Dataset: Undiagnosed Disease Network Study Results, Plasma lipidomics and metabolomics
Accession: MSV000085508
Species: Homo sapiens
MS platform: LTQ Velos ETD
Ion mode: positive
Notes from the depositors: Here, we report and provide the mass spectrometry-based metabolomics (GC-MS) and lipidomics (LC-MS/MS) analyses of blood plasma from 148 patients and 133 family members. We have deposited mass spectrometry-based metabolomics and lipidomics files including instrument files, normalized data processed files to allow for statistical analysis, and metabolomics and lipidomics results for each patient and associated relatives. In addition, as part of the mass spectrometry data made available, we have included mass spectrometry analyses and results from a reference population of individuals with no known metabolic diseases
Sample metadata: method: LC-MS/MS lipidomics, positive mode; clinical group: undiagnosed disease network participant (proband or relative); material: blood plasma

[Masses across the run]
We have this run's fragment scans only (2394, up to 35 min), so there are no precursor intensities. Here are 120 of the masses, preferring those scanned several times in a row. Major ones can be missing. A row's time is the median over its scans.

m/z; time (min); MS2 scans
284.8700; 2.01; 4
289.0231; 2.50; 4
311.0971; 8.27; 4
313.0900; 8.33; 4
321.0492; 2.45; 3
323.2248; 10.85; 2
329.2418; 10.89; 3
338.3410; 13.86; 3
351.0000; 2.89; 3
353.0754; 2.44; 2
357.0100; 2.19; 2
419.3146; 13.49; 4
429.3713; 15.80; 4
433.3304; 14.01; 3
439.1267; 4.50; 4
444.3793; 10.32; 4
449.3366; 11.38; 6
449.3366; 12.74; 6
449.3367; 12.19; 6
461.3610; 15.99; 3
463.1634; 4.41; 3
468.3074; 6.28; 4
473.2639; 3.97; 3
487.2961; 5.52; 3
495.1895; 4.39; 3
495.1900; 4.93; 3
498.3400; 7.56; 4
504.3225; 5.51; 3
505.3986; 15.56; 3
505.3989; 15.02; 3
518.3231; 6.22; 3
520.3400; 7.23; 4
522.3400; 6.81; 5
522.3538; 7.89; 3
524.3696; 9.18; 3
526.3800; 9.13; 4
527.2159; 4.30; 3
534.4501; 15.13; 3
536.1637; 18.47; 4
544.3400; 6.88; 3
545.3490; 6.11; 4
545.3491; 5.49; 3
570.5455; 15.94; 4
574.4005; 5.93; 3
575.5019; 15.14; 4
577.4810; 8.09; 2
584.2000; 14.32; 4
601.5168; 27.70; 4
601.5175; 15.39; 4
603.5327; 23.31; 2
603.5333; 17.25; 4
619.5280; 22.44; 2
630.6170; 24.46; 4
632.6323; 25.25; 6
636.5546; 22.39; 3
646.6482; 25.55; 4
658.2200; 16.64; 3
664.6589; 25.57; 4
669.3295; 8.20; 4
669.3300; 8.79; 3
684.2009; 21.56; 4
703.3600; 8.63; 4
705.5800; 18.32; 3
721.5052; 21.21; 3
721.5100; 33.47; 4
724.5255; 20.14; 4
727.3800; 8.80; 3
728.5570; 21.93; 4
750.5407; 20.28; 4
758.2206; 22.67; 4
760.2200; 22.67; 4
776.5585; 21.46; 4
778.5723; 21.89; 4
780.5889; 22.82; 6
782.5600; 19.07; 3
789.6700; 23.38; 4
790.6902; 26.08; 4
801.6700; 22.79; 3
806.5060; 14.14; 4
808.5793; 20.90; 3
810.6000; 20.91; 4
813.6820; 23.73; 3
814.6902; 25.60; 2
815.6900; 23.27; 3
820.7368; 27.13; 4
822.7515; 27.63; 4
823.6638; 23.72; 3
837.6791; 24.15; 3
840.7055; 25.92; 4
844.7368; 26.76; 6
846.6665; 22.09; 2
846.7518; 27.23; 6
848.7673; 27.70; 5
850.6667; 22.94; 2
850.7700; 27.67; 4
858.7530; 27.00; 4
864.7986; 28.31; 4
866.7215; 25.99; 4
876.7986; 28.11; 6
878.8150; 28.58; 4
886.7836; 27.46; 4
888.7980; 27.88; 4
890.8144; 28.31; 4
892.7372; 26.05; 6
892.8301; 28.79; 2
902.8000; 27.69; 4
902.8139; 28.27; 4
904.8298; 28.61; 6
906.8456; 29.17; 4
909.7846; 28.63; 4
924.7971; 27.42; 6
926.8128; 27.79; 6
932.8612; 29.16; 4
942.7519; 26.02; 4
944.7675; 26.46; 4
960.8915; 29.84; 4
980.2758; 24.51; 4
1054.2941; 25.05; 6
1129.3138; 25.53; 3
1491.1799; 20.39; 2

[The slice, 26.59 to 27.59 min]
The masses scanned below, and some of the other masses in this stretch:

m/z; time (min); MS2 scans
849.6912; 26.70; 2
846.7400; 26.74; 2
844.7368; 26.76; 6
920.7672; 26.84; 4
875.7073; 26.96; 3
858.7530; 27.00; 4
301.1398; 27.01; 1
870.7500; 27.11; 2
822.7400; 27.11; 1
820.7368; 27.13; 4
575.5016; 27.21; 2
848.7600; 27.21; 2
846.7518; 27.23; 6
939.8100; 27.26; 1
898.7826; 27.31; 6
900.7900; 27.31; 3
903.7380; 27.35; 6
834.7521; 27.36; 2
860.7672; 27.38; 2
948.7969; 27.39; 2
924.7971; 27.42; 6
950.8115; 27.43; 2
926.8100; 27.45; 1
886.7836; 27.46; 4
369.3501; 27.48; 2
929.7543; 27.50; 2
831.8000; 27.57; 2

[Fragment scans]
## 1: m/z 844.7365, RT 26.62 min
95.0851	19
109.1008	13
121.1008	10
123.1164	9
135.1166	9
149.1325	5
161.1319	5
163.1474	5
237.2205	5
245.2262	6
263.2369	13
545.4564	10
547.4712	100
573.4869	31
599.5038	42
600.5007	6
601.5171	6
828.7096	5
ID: Lipid: TG 50:4 (C53H94O6, [M+NH4]+).
Peaks:
95.0851 C7H11+
109.1008 C8H13+
121.1008 C9H13+
123.1164 C9H15+
135.1166 C10H15+
149.1325 C11H17+
161.1319 C12H17+
163.1474 C12H19+
237.2205 C16H29O+
245.2262 C18H29+
263.2369 C18H31O+
545.4564 C35H61O4+
547.4712 C35H63O4+
573.4869 C37H65O4+
599.5038 C39H67O4+
600.5007 C38H66NO4+
601.5171 C39H69O4+
828.7096 C52H94NO6+ (loss of CH4)

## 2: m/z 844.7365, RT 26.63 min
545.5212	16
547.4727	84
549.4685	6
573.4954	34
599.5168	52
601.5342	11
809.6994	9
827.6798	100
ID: Ion formula C53H98NO6+; adduct and structure open.

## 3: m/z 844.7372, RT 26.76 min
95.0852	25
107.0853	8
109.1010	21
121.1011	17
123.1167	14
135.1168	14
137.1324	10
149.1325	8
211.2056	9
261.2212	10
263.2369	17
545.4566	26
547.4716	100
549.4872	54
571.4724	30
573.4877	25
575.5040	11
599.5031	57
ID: Lipid: TG 50:4 (C53H94O6, [M+NH4]+).
Peaks:
95.0852 C7H11+
107.0853 C8H11+
109.1010 C8H13+
121.1011 C9H13+
123.1167 C9H15+
135.1168 C10H15+
137.1324 C10H17+
149.1325 C11H17+
211.2056 C14H27O+
261.2212 C18H29O+
263.2369 C18H31O+
545.4566 C35H61O4+
547.4716 C35H63O4+
549.4872 C35H65O4+
571.4724 C37H63O4+
573.4877 C37H65O4+
575.5040 C37H67O4+
599.5031 C39H67O4+

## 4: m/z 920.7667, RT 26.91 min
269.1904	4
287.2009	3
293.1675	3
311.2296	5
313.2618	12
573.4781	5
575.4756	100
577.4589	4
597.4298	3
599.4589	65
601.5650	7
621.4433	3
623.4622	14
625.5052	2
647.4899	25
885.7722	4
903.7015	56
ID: Best ion formula, uncertain: C59H102NO6+. Much of the strong signal is not assigned to this ion.

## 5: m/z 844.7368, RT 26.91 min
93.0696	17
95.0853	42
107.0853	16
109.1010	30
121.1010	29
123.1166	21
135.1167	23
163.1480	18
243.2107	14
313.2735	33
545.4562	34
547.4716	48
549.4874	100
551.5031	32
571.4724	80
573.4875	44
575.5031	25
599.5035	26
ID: triacylglycerol; TG 50:4; C53H94O6; [M+NH4]+.
Peaks:
93.0696 C7H9+
95.0853 C7H11+
107.0853 C8H11+
109.1010 C8H13+
121.1010 C9H13+
123.1166 C9H15+
135.1167 C10H15+
163.1480 C12H19+
243.2107 C18H27+
313.2735 C19H37O3+
545.4562 C35H61O4+
547.4716 C35H63O4+
549.4874 C35H65O4+
551.5031 C35H67O4+
571.4724 C37H63O4+
573.4875 C37H65O4+
575.5031 C37H67O4+
599.5035 C39H67O4+

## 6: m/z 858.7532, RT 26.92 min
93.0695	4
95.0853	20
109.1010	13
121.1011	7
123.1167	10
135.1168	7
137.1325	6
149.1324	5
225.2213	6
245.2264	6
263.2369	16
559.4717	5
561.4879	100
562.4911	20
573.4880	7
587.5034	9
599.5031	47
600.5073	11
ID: Lipid: TG 51:4 (C54H96O6, [M+NH4]+). Only the total of carbons and double bonds is known.
Peaks:
93.0695 C7H9+
95.0853 C7H11+
109.1010 C8H13+
121.1011 C9H13+
123.1167 C9H15+
135.1168 C10H15+
137.1325 C10H17+
149.1324 C11H17+
225.2213 C15H29O+
245.2264 C18H29+
263.2369 C18H31O+
559.4717 C36H63O4+
561.4879 C36H65O4+
573.4880 C37H65O4+
587.5034 C38H67O4+
599.5031 C39H67O4+

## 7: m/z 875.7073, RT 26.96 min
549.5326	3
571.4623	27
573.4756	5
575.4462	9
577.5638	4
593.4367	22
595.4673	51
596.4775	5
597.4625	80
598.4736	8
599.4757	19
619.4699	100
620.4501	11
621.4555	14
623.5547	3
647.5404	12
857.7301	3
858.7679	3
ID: Ion formula C55H96NaO6+; adduct and structure open. A better scan would help confirm this.

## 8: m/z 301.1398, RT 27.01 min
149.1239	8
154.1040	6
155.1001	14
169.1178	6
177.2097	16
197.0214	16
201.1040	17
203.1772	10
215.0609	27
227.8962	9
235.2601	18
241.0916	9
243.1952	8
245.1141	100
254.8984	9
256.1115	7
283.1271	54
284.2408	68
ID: Best ion formula, uncertain: C16H22NaO4+.

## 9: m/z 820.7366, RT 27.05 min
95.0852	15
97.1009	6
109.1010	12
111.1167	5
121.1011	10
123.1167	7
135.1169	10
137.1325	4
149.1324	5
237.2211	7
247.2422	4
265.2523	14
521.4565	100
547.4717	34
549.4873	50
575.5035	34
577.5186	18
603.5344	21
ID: Lipid: TG 48:2 (C51H94O6, [M+NH4]+).
Peaks:
95.0852 C7H11+
97.1009 C7H13+
109.1010 C8H13+
111.1167 C8H15+
121.1011 C9H13+
123.1167 C9H15+
135.1169 C10H15+
137.1325 C10H17+
149.1324 C11H17+
237.2211 C16H29O+
247.2422 C18H31+
265.2523 C18H33O+
521.4565 C33H61O4+
547.4717 C35H63O4+
549.4873 C35H65O4+
575.5035 C37H67O4+
577.5186 C37H69O4+
603.5344 C39H71O4+

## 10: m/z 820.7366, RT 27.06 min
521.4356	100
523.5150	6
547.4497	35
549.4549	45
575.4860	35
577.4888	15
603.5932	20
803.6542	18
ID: Best ion formula, uncertain: C51H98NO6+. Much of the strong signal is not assigned to this ion.

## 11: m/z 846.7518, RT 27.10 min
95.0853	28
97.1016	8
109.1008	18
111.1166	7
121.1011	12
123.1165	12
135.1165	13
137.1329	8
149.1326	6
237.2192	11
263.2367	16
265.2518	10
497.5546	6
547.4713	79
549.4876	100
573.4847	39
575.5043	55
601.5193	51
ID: Lipid: TG 50:3 (C53H96O6, [M+NH4]+).
Peaks:
95.0853 C7H11+
97.1016 C7H13+
109.1008 C8H13+
111.1166 C8H15+
121.1011 C9H13+
123.1165 C9H15+
135.1165 C10H15+
137.1329 C10H17+
149.1326 C11H17+
263.2367 C18H31O+
265.2518 C18H33O+
547.4713 C35H63O4+
549.4876 C35H65O4+
573.4847 C37H65O4+
575.5043 C37H67O4+
601.5193 C39H69O4+

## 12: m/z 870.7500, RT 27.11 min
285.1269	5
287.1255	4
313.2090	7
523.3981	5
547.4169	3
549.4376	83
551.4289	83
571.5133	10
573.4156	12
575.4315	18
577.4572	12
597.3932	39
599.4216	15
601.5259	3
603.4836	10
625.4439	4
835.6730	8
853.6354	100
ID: Best ion formula, uncertain: C55H100NO6+.
Peaks:
285.1269 C21H17O+
523.3981 C31H55O6+
549.4376 C33H59NO5+•
551.4289 C33H59O6+
573.4156 C35H57O6+
575.4315 C35H59O6+

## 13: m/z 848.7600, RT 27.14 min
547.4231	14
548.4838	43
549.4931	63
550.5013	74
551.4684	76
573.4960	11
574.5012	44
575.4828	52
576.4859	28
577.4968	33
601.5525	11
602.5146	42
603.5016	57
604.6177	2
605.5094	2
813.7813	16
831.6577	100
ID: Best ion formula, uncertain: C53H100NO6+. What was isolated is the M+2 isotope of that ion.

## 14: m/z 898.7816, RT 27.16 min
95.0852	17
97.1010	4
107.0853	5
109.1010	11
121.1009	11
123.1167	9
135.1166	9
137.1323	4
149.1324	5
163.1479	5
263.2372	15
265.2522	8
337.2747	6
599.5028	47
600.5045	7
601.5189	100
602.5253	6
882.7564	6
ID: [M+NH4]+ of TG 54:5, C57H100O6 (rule-based lipid annotation). Only the total of carbons and double bonds is known.
Peaks:
95.0852 C7H11+
97.1010 C7H13+
107.0853 C8H11+
109.1010 C8H13+
121.1009 C9H13+
123.1167 C9H15+
135.1166 C10H15+
137.1323 C10H17+
149.1324 C11H17+
163.1479 C12H19+
263.2372 C18H31O+
265.2522 C18H33O+
337.2747 C21H37O3+
599.5028 C39H67O4+
601.5189 C39H69O4+
882.7564 C56H100NO6+ (loss of CH4)

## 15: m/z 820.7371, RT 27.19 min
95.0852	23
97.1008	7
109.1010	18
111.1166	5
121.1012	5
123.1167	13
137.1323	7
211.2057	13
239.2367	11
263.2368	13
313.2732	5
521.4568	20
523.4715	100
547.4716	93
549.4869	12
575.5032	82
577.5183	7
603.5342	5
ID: [M+NH4]+ of TG 48:2, C51H94O6 (rule-based lipid annotation).
Peaks:
95.0852 C7H11+
97.1008 C7H13+
109.1010 C8H13+
111.1166 C8H15+
121.1012 C9H13+
123.1167 C9H15+
137.1323 C10H17+
211.2057 C14H27O+
239.2367 C16H31O+
263.2368 C18H31O+
313.2732 C19H37O3+
521.4568 C33H61O4+
523.4715 C33H63O4+
547.4716 C35H63O4+
549.4869 C35H65O4+
575.5032 C37H67O4+
577.5183 C37H69O4+
603.5342 C39H71O4+

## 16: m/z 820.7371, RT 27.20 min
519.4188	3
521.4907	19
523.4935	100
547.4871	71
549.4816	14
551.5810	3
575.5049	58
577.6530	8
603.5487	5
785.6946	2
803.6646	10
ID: Ion formula C51H98NO6+; adduct and structure open.
Peaks:
521.4907 C34H65O3+
575.5049 C37H67O4+

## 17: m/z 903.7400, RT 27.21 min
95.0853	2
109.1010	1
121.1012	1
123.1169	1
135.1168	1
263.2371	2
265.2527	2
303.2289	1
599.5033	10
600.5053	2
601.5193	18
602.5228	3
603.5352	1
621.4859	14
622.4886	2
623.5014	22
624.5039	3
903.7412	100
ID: Comes out with scan 14, and the two masses fit one molecule, C57H100O6, as [M+NH4]+ there and [M+Na]+ here. That would make the ion C57H100NaO6+.
Peaks:
95.0853 C7H11+
109.1010 C8H13+
121.1012 C9H13+
123.1169 C9H15+
135.1168 C10H15+
263.2371 C18H31O+
265.2527 C18H33O+
303.2289 C18H32NaO2+
599.5033 C39H67O4+
601.5193 C39H69O4+
903.7412 C57H100NaO6+ precursor

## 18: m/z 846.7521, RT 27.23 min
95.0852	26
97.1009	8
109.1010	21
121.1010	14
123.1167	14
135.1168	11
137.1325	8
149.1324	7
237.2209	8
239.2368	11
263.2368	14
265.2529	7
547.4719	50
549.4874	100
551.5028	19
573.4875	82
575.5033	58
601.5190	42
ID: [M+NH4]+ of TG 50:3, C53H96O6 (rule-based lipid annotation). Only the total of carbons and double bonds is known.
Peaks:
95.0852 C7H11+
97.1009 C7H13+
109.1010 C8H13+
121.1010 C9H13+
123.1167 C9H15+
135.1168 C10H15+
137.1325 C10H17+
149.1324 C11H17+
237.2209 C16H29O+
239.2368 C16H31O+
263.2368 C18H31O+
265.2529 C18H33O+
547.4719 C35H63O4+
549.4874 C35H65O4+
551.5028 C35H67O4+
573.4875 C37H65O4+
575.5033 C37H67O4+
601.5190 C39H69O4+

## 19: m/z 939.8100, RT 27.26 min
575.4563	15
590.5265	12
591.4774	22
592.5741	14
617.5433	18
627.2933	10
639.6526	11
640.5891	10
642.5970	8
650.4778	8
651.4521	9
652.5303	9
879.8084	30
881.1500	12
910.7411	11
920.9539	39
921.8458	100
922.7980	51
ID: Ion formula C59H107N2O6+; adduct and structure open. Another ion of the same compound would help confirm this.

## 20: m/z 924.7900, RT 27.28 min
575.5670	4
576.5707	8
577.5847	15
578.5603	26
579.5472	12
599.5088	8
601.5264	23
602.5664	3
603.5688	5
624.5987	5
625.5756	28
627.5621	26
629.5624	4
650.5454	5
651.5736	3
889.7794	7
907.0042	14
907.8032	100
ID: Best ion formula, uncertain: C59H104NO6+. What was isolated is the M+2 isotope of that ion.

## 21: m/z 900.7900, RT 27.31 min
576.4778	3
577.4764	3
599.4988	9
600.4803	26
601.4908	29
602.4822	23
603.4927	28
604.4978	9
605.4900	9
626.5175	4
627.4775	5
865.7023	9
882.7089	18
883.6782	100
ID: Best ion formula, uncertain: C57H104NO6+. What was isolated is the M+2 isotope of that ion.

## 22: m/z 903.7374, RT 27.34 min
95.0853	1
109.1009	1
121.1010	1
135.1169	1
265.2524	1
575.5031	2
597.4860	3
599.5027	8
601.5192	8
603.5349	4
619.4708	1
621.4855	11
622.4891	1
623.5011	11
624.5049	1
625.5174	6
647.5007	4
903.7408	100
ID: Appears at about the same time as scan 14, and the two masses fit one molecule, C57H100O6, as [M+NH4]+ there and [M+Na]+ here. That would make the ion C57H100NaO6+.
Peaks:
95.0853 C7H11+
109.1009 C8H13+
121.1010 C9H13+
135.1169 C10H15+
265.2524 C18H33O+
575.5031 C37H67O4+
601.5192 C39H69O4+
603.5349 C39H71O4+
619.4708 C39H64NaO4+
647.5007 C41H68NaO4+
903.7408 C57H100NaO6+ precursor

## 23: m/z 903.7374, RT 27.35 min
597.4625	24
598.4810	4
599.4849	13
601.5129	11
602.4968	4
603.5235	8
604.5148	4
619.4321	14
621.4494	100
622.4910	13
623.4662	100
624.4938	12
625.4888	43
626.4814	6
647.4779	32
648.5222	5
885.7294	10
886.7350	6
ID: Appears at about the same time as scan 14, and together they fit one molecule, C57H100O6, as [M+NH4]+ there and [M+Na]+ here. So this ion is probably C57H100NaO6+.
Peaks:
619.4321 C38H60NaO5+
621.4494 C38H62NaO5+
622.4910 C39H67NaO4+•
885.7294 C57H98NaO5+ (loss of H2O)

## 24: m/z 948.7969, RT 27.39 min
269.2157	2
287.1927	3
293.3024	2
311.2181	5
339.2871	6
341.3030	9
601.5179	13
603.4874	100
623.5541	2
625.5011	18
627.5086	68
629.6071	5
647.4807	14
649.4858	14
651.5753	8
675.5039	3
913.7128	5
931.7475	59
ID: Ion formula C61H106NO6+; adduct and structure open. A better scan would help confirm this.

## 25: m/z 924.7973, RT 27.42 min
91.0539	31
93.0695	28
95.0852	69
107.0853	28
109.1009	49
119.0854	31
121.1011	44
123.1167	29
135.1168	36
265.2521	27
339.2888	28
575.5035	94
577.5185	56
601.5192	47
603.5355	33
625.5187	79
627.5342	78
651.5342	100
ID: triacylglycerol; TG 56:6; C59H102O6; [M+NH4]+. Sum composition; the individual chains are not resolved.
Peaks:
91.0539 C7H7+
93.0695 C7H9+
95.0852 C7H11+
107.0853 C8H11+
109.1009 C8H13+
119.0854 C9H11+
121.1011 C9H13+
123.1167 C9H15+
135.1168 C10H15+
265.2521 C18H33O+
339.2888 C21H39O3+
575.5035 C37H67O4+
577.5185 C37H69O4+
601.5192 C39H69O4+
603.5355 C39H71O4+
625.5187 C41H69O4+
627.5342 C41H71O4+
651.5342 C43H71O4+

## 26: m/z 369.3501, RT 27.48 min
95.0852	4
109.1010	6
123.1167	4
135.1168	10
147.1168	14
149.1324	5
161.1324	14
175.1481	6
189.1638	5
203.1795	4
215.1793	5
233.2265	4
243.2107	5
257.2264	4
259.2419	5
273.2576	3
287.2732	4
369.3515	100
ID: Ion formula C27H45+; adduct and structure open.
Peaks:
95.0852 C7H11+
109.1010 C8H13+
123.1167 C9H15+
135.1168 C10H15+
147.1168 C11H15+
149.1324 C11H17+
161.1324 C12H17+
175.1481 C13H19+
189.1638 C14H21+
203.1795 C15H23+
215.1793 C16H23+
233.2265 C17H29+
243.2107 C18H27+
257.2264 C19H29+
259.2419 C19H31+
273.2576 C20H33+ (loss of C7H12)
287.2732 C21H35+ (loss of C6H10)
369.3515 C27H45+ precursor

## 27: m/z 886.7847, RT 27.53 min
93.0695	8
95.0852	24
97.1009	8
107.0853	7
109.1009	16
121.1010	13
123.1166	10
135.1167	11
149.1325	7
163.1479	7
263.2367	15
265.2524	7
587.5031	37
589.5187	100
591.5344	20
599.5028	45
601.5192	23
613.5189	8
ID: [M+NH4]+ of TG 53:4, C56H100O6 (rule-based lipid annotation).
Peaks:
93.0695 C7H9+
95.0852 C7H11+
97.1009 C7H13+
107.0853 C8H11+
109.1009 C8H13+
121.1010 C9H13+
123.1166 C9H15+
135.1167 C10H15+
149.1325 C11H17+
163.1479 C12H19+
263.2367 C18H31O+
265.2524 C18H33O+
587.5031 C38H67O4+
589.5187 C38H69O4+
591.5344 C38H71O4+
599.5028 C39H67O4+
601.5192 C39H69O4+
613.5189 C40H69O4+

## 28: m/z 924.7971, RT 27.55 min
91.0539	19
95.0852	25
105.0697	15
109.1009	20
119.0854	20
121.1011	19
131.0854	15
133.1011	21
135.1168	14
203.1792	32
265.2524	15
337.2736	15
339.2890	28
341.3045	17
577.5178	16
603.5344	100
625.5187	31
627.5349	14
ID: triacylglycerol; TG 56:6; C59H102O6; [M+NH4]+.
Peaks:
91.0539 C7H7+
95.0852 C7H11+
105.0697 C8H9+
109.1009 C8H13+
119.0854 C9H11+
121.1011 C9H13+
131.0854 C10H11+
133.1011 C10H13+
135.1168 C10H15+
203.1792 C15H23+
265.2524 C18H33O+
337.2736 C21H37O3+
339.2890 C21H39O3+
341.3045 C21H41O3+
577.5178 C37H69O4+
603.5344 C39H71O4+
625.5187 C41H69O4+
627.5349 C41H71O4+

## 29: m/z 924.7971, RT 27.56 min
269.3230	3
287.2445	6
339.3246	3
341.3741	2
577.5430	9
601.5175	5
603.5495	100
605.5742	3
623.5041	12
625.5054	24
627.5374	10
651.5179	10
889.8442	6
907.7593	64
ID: Best ion formula, uncertain: C59H106NO6+.
Peaks:
601.5175 C39H69O4+
603.5495 C43H71O+
623.5041 C41H67O4+
625.5054 C40H67NO4+•

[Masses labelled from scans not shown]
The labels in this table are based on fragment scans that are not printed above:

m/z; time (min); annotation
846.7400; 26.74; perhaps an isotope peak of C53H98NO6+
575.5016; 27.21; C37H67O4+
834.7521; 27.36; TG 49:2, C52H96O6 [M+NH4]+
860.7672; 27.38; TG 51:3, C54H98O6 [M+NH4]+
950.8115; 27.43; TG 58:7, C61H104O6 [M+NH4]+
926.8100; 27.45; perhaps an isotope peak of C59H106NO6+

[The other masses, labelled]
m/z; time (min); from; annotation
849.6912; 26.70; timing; probably [M+Na]+ of the molecule that gives 844.7368 (TG 50:4)
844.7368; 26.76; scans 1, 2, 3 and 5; TG 50:4, C53H94O6 [M+NH4]+
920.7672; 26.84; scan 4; tentatively C59H102NO6+ (the spectrum may be mixed)
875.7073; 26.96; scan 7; probably C55H96NaO6+
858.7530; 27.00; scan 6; TG 51:4, C54H96O6 [M+NH4]+
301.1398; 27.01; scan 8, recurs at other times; tentatively C16H22NaO4+ (perhaps background, or a peak's tail)
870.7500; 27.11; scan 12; tentatively C55H100NO6+
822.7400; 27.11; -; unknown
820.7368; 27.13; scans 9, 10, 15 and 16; TG 48:2, C51H94O6 [M+NH4]+
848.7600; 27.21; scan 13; perhaps an isotope peak of C53H100NO6+
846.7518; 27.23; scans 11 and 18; TG 50:3, C53H96O6 [M+NH4]+
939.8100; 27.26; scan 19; probably C59H107N2O6+
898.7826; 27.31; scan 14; TG 54:5, C57H100O6 [M+NH4]+
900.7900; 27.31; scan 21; perhaps an isotope peak of C57H104NO6+
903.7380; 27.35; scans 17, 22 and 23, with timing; probably [M+Na]+ of the molecule that gives 898.7826 (TG 54:5)
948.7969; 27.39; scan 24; probably C61H106NO6+
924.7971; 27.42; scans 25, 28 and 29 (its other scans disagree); TG 56:6, C59H102O6 [M+NH4]+
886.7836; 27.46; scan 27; TG 53:4, C56H100O6 [M+NH4]+
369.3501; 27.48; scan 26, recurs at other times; C27H45+ (perhaps background, or a peak's tail)
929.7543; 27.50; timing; probably [M+Na]+ of the molecule that gives 924.7971 (TG 56:6)
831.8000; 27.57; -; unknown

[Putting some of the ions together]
- At 26.76 min, 2 masses probably come from one molecule, TG 50:4 (C53H94O6): 844.7368 [M+NH4]+ and 849.6912 [M+Na]+.
- At 27.31 min, 2 masses probably come from one molecule, TG 54:5 (C57H100O6): 898.7826 [M+NH4]+ and 903.7380 [M+Na]+.
- At 27.42 min, 2 masses probably come from one molecule, TG 56:6 (C59H102O6): 924.7971 [M+NH4]+ and 929.7543 [M+Na]+.